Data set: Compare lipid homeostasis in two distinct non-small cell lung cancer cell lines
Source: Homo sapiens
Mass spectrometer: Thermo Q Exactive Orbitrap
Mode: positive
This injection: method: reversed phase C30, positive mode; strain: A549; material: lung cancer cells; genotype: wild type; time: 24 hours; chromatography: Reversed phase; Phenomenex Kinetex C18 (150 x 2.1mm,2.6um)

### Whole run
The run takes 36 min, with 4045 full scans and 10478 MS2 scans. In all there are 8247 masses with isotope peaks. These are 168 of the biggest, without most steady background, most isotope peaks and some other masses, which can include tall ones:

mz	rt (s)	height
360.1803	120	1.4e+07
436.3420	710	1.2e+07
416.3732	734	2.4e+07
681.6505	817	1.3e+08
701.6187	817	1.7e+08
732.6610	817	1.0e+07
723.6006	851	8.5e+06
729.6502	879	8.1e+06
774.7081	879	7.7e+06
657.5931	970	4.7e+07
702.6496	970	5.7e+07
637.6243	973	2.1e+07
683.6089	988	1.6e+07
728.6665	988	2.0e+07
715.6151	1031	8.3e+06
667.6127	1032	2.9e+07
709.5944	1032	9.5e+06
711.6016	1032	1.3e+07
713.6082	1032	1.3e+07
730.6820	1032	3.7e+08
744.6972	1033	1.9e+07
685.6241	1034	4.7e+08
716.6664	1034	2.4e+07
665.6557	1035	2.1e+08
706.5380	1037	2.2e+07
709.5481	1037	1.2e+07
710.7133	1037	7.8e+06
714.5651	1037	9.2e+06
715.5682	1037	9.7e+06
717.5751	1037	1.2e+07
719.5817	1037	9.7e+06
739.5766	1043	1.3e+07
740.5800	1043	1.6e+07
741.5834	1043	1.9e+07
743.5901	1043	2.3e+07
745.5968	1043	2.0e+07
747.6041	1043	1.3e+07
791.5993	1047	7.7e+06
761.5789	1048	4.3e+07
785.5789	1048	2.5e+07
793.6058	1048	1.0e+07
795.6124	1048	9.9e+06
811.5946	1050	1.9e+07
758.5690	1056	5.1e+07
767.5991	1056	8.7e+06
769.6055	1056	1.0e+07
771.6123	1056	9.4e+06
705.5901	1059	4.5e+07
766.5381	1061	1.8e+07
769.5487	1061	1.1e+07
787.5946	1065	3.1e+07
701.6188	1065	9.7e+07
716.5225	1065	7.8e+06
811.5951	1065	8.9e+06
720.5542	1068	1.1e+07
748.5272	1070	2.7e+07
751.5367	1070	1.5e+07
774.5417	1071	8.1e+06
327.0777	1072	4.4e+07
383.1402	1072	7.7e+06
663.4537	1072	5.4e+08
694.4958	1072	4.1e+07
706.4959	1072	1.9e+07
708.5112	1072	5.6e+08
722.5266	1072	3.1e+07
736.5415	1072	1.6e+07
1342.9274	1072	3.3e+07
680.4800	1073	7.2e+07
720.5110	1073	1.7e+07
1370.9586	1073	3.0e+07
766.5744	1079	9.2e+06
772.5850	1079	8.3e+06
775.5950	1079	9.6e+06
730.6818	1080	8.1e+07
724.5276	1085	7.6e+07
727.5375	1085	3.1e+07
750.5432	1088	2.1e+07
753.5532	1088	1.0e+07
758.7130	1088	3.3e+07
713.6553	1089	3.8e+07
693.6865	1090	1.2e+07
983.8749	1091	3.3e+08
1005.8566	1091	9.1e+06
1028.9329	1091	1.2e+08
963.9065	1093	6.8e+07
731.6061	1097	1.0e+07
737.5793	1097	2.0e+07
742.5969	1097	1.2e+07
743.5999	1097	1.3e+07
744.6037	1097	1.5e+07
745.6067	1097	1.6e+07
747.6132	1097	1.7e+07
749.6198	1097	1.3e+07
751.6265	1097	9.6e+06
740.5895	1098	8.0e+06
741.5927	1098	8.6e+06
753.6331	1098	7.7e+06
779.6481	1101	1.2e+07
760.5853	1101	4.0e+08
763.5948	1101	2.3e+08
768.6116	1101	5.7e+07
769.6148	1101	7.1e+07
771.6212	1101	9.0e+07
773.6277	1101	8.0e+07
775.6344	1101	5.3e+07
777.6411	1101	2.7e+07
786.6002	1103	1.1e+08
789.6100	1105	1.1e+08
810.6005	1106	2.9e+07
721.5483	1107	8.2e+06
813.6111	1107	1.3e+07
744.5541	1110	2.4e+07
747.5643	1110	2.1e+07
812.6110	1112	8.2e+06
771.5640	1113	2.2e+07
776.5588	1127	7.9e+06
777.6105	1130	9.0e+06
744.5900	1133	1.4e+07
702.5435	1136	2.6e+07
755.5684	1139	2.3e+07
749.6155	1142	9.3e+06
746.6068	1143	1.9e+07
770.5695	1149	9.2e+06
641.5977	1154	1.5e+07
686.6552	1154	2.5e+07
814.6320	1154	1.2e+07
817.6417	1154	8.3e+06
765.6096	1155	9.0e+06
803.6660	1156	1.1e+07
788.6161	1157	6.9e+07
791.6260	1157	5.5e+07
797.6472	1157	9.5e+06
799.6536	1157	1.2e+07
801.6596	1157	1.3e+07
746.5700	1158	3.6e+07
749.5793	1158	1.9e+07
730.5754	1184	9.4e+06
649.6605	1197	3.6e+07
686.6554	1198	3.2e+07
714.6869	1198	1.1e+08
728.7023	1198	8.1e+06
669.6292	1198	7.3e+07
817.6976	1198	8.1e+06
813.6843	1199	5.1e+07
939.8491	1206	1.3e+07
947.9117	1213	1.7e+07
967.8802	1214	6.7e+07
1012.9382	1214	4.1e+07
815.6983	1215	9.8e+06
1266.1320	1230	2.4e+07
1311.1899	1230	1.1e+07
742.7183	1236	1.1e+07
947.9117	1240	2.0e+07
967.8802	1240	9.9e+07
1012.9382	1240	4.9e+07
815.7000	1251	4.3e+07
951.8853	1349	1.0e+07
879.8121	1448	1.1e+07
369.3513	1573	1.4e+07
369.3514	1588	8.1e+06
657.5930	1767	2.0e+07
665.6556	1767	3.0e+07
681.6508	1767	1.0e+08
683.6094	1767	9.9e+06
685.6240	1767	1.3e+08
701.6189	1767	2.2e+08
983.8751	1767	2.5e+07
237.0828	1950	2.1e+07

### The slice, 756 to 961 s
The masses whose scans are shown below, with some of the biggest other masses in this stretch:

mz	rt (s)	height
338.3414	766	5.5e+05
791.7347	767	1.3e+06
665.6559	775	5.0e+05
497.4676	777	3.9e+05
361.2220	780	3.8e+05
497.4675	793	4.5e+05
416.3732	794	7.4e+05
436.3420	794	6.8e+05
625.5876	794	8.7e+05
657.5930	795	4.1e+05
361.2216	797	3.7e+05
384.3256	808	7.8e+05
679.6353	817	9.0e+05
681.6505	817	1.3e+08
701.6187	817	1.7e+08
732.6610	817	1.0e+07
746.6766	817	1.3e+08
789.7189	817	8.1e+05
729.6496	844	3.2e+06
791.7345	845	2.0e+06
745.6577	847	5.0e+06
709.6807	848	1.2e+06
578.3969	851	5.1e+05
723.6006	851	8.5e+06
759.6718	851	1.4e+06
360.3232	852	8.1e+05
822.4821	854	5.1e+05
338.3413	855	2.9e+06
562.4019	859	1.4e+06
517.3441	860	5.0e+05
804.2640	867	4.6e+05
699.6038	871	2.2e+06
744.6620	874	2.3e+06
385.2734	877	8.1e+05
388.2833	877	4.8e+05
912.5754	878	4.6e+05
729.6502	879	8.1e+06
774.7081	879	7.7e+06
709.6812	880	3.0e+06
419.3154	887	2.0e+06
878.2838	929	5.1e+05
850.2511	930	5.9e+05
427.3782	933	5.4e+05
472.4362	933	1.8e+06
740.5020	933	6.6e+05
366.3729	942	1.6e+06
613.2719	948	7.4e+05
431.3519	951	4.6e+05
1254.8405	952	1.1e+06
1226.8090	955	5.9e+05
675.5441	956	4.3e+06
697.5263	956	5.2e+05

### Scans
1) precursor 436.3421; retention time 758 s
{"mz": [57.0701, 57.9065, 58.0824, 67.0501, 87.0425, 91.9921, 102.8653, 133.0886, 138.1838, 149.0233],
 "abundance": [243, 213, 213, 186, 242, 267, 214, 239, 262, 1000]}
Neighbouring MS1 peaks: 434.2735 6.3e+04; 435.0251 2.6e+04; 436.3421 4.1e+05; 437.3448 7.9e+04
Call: Tentative composition C26H46NO4+. Much of the strong signal is not assigned to this ion.

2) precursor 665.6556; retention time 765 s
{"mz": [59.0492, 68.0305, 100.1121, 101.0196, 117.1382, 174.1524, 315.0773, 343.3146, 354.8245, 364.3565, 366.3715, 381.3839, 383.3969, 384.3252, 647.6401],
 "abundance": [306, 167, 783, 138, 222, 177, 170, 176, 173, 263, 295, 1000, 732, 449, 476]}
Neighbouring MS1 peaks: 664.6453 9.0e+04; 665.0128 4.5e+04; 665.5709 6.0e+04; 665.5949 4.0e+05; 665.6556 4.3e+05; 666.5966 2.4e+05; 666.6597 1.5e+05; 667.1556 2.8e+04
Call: Ion C42H85N2O3+, likely [M+H]+ of C42H84N2O3; structure open. Confidence 0.96. Likely class: Fatty Acyls.
Peak assignments: 381.3839 C24H49N2O+; 366.3715 C24H48NO+; 364.3565 C24H46NO+; 117.1382 C6H17N2+; 100.1121 C6H14N+; 59.0492 C3H7O+
Ranked candidates for C42H84N2O3 [M+H]+: CCCCCCCCCCCCCCCCCC(=O)NCCCCCCNC(=O)CCCCCCCCCCC(O)CCCCCC (in silico): 0.18; CCCCCCCCCCCCCCCCCC(=O)NCCCCCCNC(=O)CC(O)CCCCCCCCCCCCCCC (in silico): 0.03; other: 0.79

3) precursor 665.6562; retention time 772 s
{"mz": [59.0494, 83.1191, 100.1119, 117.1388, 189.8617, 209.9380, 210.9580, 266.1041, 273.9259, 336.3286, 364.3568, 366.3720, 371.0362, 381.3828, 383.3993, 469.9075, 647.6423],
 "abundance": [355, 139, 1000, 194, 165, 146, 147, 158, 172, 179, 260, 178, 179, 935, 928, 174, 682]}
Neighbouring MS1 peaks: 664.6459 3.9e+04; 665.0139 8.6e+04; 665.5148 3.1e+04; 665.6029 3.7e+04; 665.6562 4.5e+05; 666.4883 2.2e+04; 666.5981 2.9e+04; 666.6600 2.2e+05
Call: Ion C42H85N2O3+, likely [M+H]+ of C42H84N2O3; structure open. Confidence 0.95. Likely class: Fatty Acyls.
Peak assignments: 647.6423 C42H83N2O2+; 383.3993 C24H51N2O+; 381.3828 C24H49N2O+; 366.3720 C24H48NO+; 364.3568 C24H46NO+; 117.1388 C6H17N2+; 100.1119 C6H14N+; 59.0494 C3H7O+
Ranked candidates for C42H84N2O3 [M+H]+: CCCCCCCCCCCCCCCCCC(=O)NCCCCCCNC(=O)CCCCCCCCCCC(O)CCCCCC (in silico): 0.18; CCCCCCCCCCCCCCCCCC(=O)NCCCCCCNC(=O)CC(O)CCCCCCCCCCCCCCC (in silico): 0.03; other: 0.79

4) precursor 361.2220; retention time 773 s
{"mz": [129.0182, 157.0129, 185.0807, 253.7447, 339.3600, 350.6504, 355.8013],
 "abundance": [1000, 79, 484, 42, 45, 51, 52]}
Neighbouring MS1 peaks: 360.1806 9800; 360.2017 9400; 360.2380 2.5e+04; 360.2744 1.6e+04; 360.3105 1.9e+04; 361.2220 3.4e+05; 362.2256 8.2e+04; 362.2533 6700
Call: Tributyl citrate, CCCCOC(=O)CC(O)(CC(=O)OCCCC)C(=O)OCCCC or a close isomer (C18H32O7, [M+H]+). Confidence 0.90. Likely class: Carboxylic acids and derivatives.
Peak assignments: 185.0807 C9H13O4+; 157.0129 C6H5O5+; 129.0182 C5H5O4+
Ranked candidates for C18H32O7 [M+H]+: Tributyl citrate, CCCCOC(=O)CC(O)(CC(=O)OCCCC)C(=O)OCCCC: 0.41; tris(2-methylpropyl) 2-hydroxypropane-1,2,3-tricarboxylate, CC(C)COC(=O)CC(O)(CC(=O)OCC(C)C)C(=O)OCC(C)C: 0.05; other: 0.54

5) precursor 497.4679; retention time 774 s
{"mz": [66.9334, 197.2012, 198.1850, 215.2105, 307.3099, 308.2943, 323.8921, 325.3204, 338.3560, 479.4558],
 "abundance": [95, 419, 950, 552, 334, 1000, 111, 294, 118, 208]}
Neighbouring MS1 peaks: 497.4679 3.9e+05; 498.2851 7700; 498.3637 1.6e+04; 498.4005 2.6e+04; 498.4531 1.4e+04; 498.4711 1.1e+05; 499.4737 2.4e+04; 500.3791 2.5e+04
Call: Ion C30H61N2O3+, likely [M+H]+ of C30H60N2O3; structure open. Confidence 0.98. Likely class: Fatty Acyls.
Peak assignments: 479.4558 C30H59N2O2+; 325.3204 C20H41N2O+; 308.2943 C20H38NO+; 307.3099 C20H39N2+; 215.2105 C12H27N2O+; 198.1850 C12H24NO+; 197.2012 C12H25N2+
Ranked candidates for C30H60N2O3 [M+H]+: N-[2-(decanoylamino)ethyl]-12-hydroxyoctadecanamide, CCCCCCCCCC(=O)NCCNC(=O)CCCCCCCCCCC(O)CCCCCC: 0.48; other: 0.52

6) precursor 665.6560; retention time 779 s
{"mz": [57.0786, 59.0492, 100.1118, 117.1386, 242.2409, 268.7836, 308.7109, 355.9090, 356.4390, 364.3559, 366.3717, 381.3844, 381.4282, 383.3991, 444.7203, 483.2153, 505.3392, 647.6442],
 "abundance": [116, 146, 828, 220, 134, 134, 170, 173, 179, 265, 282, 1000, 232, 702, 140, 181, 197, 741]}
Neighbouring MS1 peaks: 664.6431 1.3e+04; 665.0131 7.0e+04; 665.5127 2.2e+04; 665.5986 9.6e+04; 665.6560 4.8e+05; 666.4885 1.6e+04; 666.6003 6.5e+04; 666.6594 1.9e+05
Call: Ion C42H85N2O3+, likely [M+H]+ of C42H84N2O3; structure open. Confidence 0.95. Likely class: Fatty Acyls.
Peak assignments: 647.6442 C42H83N2O2+; 383.3991 C24H51N2O+; 381.3844 C24H49N2O+; 366.3717 C24H48NO+; 364.3559 C24H46NO+; 117.1386 C6H17N2+; 100.1118 C6H14N+; 59.0492 C3H7O+
Ranked candidates for C42H84N2O3 [M+H]+: CCCCCCCCCCCCCCCCCC(=O)NCCCCCCNC(=O)CCCCCCCCCCC(O)CCCCCC (in silico): 0.18; CCCCCCCCCCCCCCCCCC(=O)NCCCCCCNC(=O)CC(O)CCCCCCCCCCCCCCC (in silico): 0.03; other: 0.79

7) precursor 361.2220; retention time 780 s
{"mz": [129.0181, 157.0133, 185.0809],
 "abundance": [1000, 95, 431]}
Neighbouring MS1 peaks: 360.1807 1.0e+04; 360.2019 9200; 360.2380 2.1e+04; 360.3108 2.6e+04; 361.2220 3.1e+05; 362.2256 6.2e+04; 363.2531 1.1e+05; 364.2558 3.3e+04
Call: Tributyl citrate, CCCCOC(=O)CC(O)(CC(=O)OCCCC)C(=O)OCCCC or a close isomer (C18H32O7, [M+H]+). Confidence 0.91. Likely class: Carboxylic acids and derivatives.
Peak assignments: 185.0809 C9H13O4+; 157.0133 C6H5O5+; 129.0181 C5H5O4+
Ranked candidates for C18H32O7 [M+H]+: Tributyl citrate, CCCCOC(=O)CC(O)(CC(=O)OCCCC)C(=O)OCCCC: 0.41; tris(2-methylpropyl) 2-hydroxypropane-1,2,3-tricarboxylate, CC(C)COC(=O)CC(O)(CC(=O)OCC(C)C)C(=O)OCC(C)C: 0.05; other: 0.54

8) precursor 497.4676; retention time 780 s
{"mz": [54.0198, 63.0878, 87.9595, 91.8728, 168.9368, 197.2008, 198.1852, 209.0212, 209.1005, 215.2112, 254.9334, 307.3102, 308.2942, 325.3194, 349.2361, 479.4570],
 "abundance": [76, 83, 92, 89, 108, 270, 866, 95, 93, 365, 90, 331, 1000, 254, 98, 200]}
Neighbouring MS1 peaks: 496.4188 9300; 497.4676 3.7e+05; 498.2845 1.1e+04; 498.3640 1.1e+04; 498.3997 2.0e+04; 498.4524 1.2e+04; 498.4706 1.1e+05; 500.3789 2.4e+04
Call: Ion C30H61N2O3+, likely [M+H]+ of C30H60N2O3; structure open. Confidence 0.96. Likely class: Fatty Acyls.
Peak assignments: 479.4570 C30H59N2O2+; 325.3194 C20H41N2O+; 308.2942 C20H38NO+; 307.3102 C20H39N2+; 215.2112 C12H27N2O+; 198.1852 C12H24NO+; 197.2008 C12H25N2+
Ranked candidates for C30H60N2O3 [M+H]+: N-[2-(decanoylamino)ethyl]-12-hydroxyoctadecanamide, CCCCCCCCCC(=O)NCCNC(=O)CCCCCCCCCCC(O)CCCCCC: 0.48; other: 0.52

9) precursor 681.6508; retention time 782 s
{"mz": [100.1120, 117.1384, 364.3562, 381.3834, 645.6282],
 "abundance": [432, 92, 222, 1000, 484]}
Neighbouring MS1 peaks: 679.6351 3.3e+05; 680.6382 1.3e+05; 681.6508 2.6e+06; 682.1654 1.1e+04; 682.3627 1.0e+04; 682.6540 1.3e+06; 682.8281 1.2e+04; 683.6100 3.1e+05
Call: Ion formula C42H85N2O4+; adduct and structure open. Confidence 1.00. Likely class: Fatty Acyls.
Peak assignments: 645.6282 C42H81N2O2+; 381.3834 C24H49N2O+; 364.3562 C24H46NO+; 117.1384 C6H17N2+; 100.1120 C6H14N+

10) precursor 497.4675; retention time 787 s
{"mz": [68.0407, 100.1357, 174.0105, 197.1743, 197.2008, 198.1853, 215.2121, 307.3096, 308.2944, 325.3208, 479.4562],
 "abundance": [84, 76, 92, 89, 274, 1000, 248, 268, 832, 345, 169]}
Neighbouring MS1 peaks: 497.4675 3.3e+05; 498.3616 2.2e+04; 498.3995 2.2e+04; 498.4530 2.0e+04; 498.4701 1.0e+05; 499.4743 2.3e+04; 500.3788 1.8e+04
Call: Ion C30H61N2O3+, likely [M+H]+ of C30H60N2O3; structure open. Confidence 0.98. Likely class: Fatty Acyls.
Peak assignments: 479.4562 C30H59N2O2+; 325.3208 C20H41N2O+; 308.2944 C20H38NO+; 307.3096 C20H39N2+; 215.2121 C12H27N2O+; 198.1853 C12H24NO+; 197.2008 C12H25N2+
Ranked candidates for C30H60N2O3 [M+H]+: N-[2-(decanoylamino)ethyl]-12-hydroxyoctadecanamide, CCCCCCCCCC(=O)NCCNC(=O)CCCCCCCCCCC(O)CCCCCC: 0.48; other: 0.52

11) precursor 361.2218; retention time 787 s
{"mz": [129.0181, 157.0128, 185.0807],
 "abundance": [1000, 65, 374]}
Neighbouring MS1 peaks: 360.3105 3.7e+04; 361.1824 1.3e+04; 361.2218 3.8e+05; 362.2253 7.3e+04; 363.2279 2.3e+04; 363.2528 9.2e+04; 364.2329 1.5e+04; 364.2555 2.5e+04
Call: [M+H]+ of Tributyl citrate (C18H32O7); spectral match. CCCCOC(=O)CC(O)(CC(=O)OCCCC)C(=O)OCCCC. Class: Organic acids and derivatives > Carboxylic acids and derivatives.
Peak assignments: 185.0807 C9H13O4+; 157.0128 C6H5O5+; 129.0181 C5H5O4+

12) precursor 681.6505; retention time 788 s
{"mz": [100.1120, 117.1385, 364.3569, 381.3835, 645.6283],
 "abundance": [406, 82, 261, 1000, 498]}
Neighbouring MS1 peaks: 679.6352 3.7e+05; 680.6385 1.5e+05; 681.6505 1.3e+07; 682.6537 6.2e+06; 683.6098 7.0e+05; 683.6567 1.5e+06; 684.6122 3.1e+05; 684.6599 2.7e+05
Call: Ion formula C42H85N2O4+; adduct and structure open. Confidence 1.00. Likely class: Fatty Acyls.
Peak assignments: 645.6283 C42H81N2O2+; 381.3835 C24H49N2O+; 364.3569 C24H46NO+; 117.1385 C6H17N2+; 100.1120 C6H14N+

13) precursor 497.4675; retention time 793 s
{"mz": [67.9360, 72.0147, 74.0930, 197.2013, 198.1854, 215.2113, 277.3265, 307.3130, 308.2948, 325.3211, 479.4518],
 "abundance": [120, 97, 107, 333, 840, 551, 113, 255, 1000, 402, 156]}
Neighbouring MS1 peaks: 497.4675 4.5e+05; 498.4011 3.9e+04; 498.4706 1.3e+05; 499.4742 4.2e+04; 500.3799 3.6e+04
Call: Ion C30H61N2O3+, likely [M+H]+ of C30H60N2O3; structure open. Confidence 0.98. Likely class: Fatty Acyls.
Peak assignments: 325.3211 C20H41N2O+; 308.2948 C20H38NO+; 215.2113 C12H27N2O+; 198.1854 C12H24NO+; 197.2013 C12H25N2+
Ranked candidates for C30H60N2O3 [M+H]+: N-[2-(decanoylamino)ethyl]-12-hydroxyoctadecanamide, CCCCCCCCCC(=O)NCCNC(=O)CCCCCCCCCCC(O)CCCCCC: 0.48; other: 0.52

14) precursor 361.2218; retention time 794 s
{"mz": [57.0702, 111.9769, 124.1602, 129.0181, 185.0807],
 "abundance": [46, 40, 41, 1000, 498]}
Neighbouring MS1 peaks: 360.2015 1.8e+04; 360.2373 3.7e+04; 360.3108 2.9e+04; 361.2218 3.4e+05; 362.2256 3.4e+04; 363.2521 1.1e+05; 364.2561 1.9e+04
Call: Tributyl citrate, CCCCOC(=O)CC(O)(CC(=O)OCCCC)C(=O)OCCCC or a close isomer (C18H32O7, [M+H]+). Confidence 0.91. Likely class: Carboxylic acids and derivatives.
Peak assignments: 185.0807 C9H13O4+; 129.0181 C5H5O4+; 57.0702 C4H9+
Ranked candidates for C18H32O7 [M+H]+: Tributyl citrate, CCCCOC(=O)CC(O)(CC(=O)OCCCC)C(=O)OCCCC: 0.41; tris(2-methylpropyl) 2-hydroxypropane-1,2,3-tricarboxylate, CC(C)COC(=O)CC(O)(CC(=O)OCC(C)C)C(=O)OCC(C)C: 0.05; other: 0.54

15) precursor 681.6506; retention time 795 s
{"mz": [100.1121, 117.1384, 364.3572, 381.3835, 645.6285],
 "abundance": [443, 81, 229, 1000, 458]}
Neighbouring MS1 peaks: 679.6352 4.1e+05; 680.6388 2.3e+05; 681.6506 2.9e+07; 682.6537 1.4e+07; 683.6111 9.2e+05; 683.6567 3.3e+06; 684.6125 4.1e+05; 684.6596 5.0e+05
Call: Ion formula C42H85N2O4+; adduct and structure open. Confidence 1.00. Likely class: Fatty Acyls.
Peak assignments: 645.6285 C42H81N2O2+; 381.3835 C24H49N2O+; 364.3572 C24H46NO+; 117.1384 C6H17N2+; 100.1121 C6H14N+

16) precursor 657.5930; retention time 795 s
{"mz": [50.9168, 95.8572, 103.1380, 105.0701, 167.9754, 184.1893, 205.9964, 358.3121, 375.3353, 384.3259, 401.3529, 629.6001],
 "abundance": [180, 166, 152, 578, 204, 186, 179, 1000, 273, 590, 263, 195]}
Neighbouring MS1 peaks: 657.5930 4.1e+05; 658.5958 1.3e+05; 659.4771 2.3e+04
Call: Losses from the precursor: CO to 629.6001. Fragments with one fitting formula: 105.0701 C8H9+. No confident formula. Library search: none.

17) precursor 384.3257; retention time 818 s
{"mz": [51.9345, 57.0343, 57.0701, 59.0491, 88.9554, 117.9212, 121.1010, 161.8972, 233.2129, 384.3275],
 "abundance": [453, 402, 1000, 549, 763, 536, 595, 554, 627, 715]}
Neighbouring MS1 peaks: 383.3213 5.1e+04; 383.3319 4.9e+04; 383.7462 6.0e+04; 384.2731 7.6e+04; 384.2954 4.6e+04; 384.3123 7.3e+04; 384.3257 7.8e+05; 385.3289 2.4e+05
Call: Tentative composition C26H42NO+. Confidence 0.65.
Peak assignments: 384.3275 C26H42NO+ (precursor); 233.2129 C16H27N+•; 121.1010 C9H13+; 59.0491 C3H7O+; 57.0701 C4H9+; 57.0343 C3H5O+

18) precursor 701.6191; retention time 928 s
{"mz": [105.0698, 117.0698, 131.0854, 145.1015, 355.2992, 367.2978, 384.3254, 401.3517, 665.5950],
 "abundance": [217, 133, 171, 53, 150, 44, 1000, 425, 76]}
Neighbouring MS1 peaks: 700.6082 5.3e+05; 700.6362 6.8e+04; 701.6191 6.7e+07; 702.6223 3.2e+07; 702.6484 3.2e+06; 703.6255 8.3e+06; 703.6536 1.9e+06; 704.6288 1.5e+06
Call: [M+H]+ of C44H80N2O4; a weak lead is CCCCCCC(O)CCCCCCCCCCC(=O)NCc1cccc(CNC(=O)CCCCCCCCCCC(O)CCCCCC)c1 or something close to it. Confidence 0.54. Likely class: Fatty Acyls.
Peak assignments: 665.5950 C44H77N2O2+; 401.3517 C26H45N2O+; 384.3254 C26H42NO+; 367.2978 C26H39O+; 355.2992 C25H39O+; 145.1015 C11H13+; 131.0854 C10H11+; 117.0698 C9H9+; 105.0698 C8H9+

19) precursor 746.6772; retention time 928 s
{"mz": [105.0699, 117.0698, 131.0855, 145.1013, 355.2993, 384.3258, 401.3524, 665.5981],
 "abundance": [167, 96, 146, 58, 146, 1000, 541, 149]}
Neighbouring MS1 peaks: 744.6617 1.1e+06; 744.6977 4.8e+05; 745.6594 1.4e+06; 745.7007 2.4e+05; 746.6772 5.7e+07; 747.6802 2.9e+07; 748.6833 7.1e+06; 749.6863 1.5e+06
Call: Fragments with one fitting formula: 145.1013 C11H13+, 131.0855 C10H11+, 117.0698 C9H9+, 105.0699 C8H9+. Tentative formulas, best first: C44H93NO5P+ 0.17; C46H88N3O4+ 0.08. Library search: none.

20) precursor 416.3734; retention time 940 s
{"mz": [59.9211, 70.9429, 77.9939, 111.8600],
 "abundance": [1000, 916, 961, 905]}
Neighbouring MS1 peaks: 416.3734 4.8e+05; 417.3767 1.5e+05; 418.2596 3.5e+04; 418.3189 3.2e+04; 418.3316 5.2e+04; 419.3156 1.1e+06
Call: Tentative composition C24H50NO4+. Much of the strong signal is not assigned to this ion.

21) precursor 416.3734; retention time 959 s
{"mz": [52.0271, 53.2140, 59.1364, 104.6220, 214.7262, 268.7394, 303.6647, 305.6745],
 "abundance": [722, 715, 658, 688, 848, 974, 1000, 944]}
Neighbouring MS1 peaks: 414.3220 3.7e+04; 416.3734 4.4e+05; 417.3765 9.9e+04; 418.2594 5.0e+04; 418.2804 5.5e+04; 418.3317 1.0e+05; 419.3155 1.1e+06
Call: Tentative composition C24H50NO4+. Much of the strong signal is not assigned to this ion.

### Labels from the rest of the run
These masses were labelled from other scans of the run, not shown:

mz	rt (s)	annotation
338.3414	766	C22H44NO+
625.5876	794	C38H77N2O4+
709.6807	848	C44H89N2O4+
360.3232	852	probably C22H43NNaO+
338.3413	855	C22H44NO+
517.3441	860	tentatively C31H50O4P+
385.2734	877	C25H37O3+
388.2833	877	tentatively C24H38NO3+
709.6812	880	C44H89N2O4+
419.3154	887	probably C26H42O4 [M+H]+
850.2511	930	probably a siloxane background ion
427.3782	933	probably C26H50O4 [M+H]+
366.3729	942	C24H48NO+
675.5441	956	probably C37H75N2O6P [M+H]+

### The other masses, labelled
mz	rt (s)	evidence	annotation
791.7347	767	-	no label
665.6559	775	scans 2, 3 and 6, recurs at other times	probably C42H84N2O3 [M+H]+ (perhaps background, or a peak's tail)
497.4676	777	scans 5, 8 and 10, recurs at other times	probably C30H60N2O3 [M+H]+ (perhaps background, or a peak's tail)
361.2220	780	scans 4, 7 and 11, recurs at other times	Tributyl citrate or an isomer, C18H32O7 [M+H]+, usually a lab contaminant (perhaps background, or a peak's tail)
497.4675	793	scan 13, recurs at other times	probably C30H60N2O3 [M+H]+ (perhaps background, or a peak's tail)
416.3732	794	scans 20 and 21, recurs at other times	tentatively C24H50NO4+ (the spectrum may be mixed) (perhaps background, or a peak's tail)
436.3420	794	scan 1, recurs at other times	tentatively C26H46NO4+ (the spectrum may be mixed) (perhaps background, or a peak's tail)
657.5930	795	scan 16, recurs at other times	no label (perhaps background, or a peak's tail)
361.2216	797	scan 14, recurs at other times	Tributyl citrate or an isomer, C18H32O7 [M+H]+, usually a lab contaminant (perhaps background, or a peak's tail)
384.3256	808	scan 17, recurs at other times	tentatively C26H42NO+ (perhaps background, or a peak's tail)
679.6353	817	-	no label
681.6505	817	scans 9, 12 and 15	C42H85N2O4+
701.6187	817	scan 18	tentatively CCCCCCC(O)CCCCCCCCCCC(=O)NCc1cccc(CNC(=O)CCCCCCCCCCC(O)CCCCCC)c1 or an isomer, C44H80N2O4 [M+H]+, usually a lab contaminant
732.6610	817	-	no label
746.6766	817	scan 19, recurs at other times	no label (perhaps background, or a peak's tail)
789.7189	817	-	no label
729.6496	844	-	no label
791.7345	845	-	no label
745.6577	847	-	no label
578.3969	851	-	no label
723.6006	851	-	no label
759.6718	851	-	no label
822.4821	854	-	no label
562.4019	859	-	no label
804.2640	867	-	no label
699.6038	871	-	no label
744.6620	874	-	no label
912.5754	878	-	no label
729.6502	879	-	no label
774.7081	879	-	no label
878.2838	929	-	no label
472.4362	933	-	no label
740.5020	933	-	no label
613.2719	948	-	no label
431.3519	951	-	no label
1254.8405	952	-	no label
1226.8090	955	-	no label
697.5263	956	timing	probably [M+Na]+ of the molecule that gives 675.5441 (C37H75N2O6P)

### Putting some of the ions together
- At 956 s, 2 masses probably come from one molecule, C37H75N2O6P: 675.5441 [M+H]+ and 697.5263 [M+Na]+.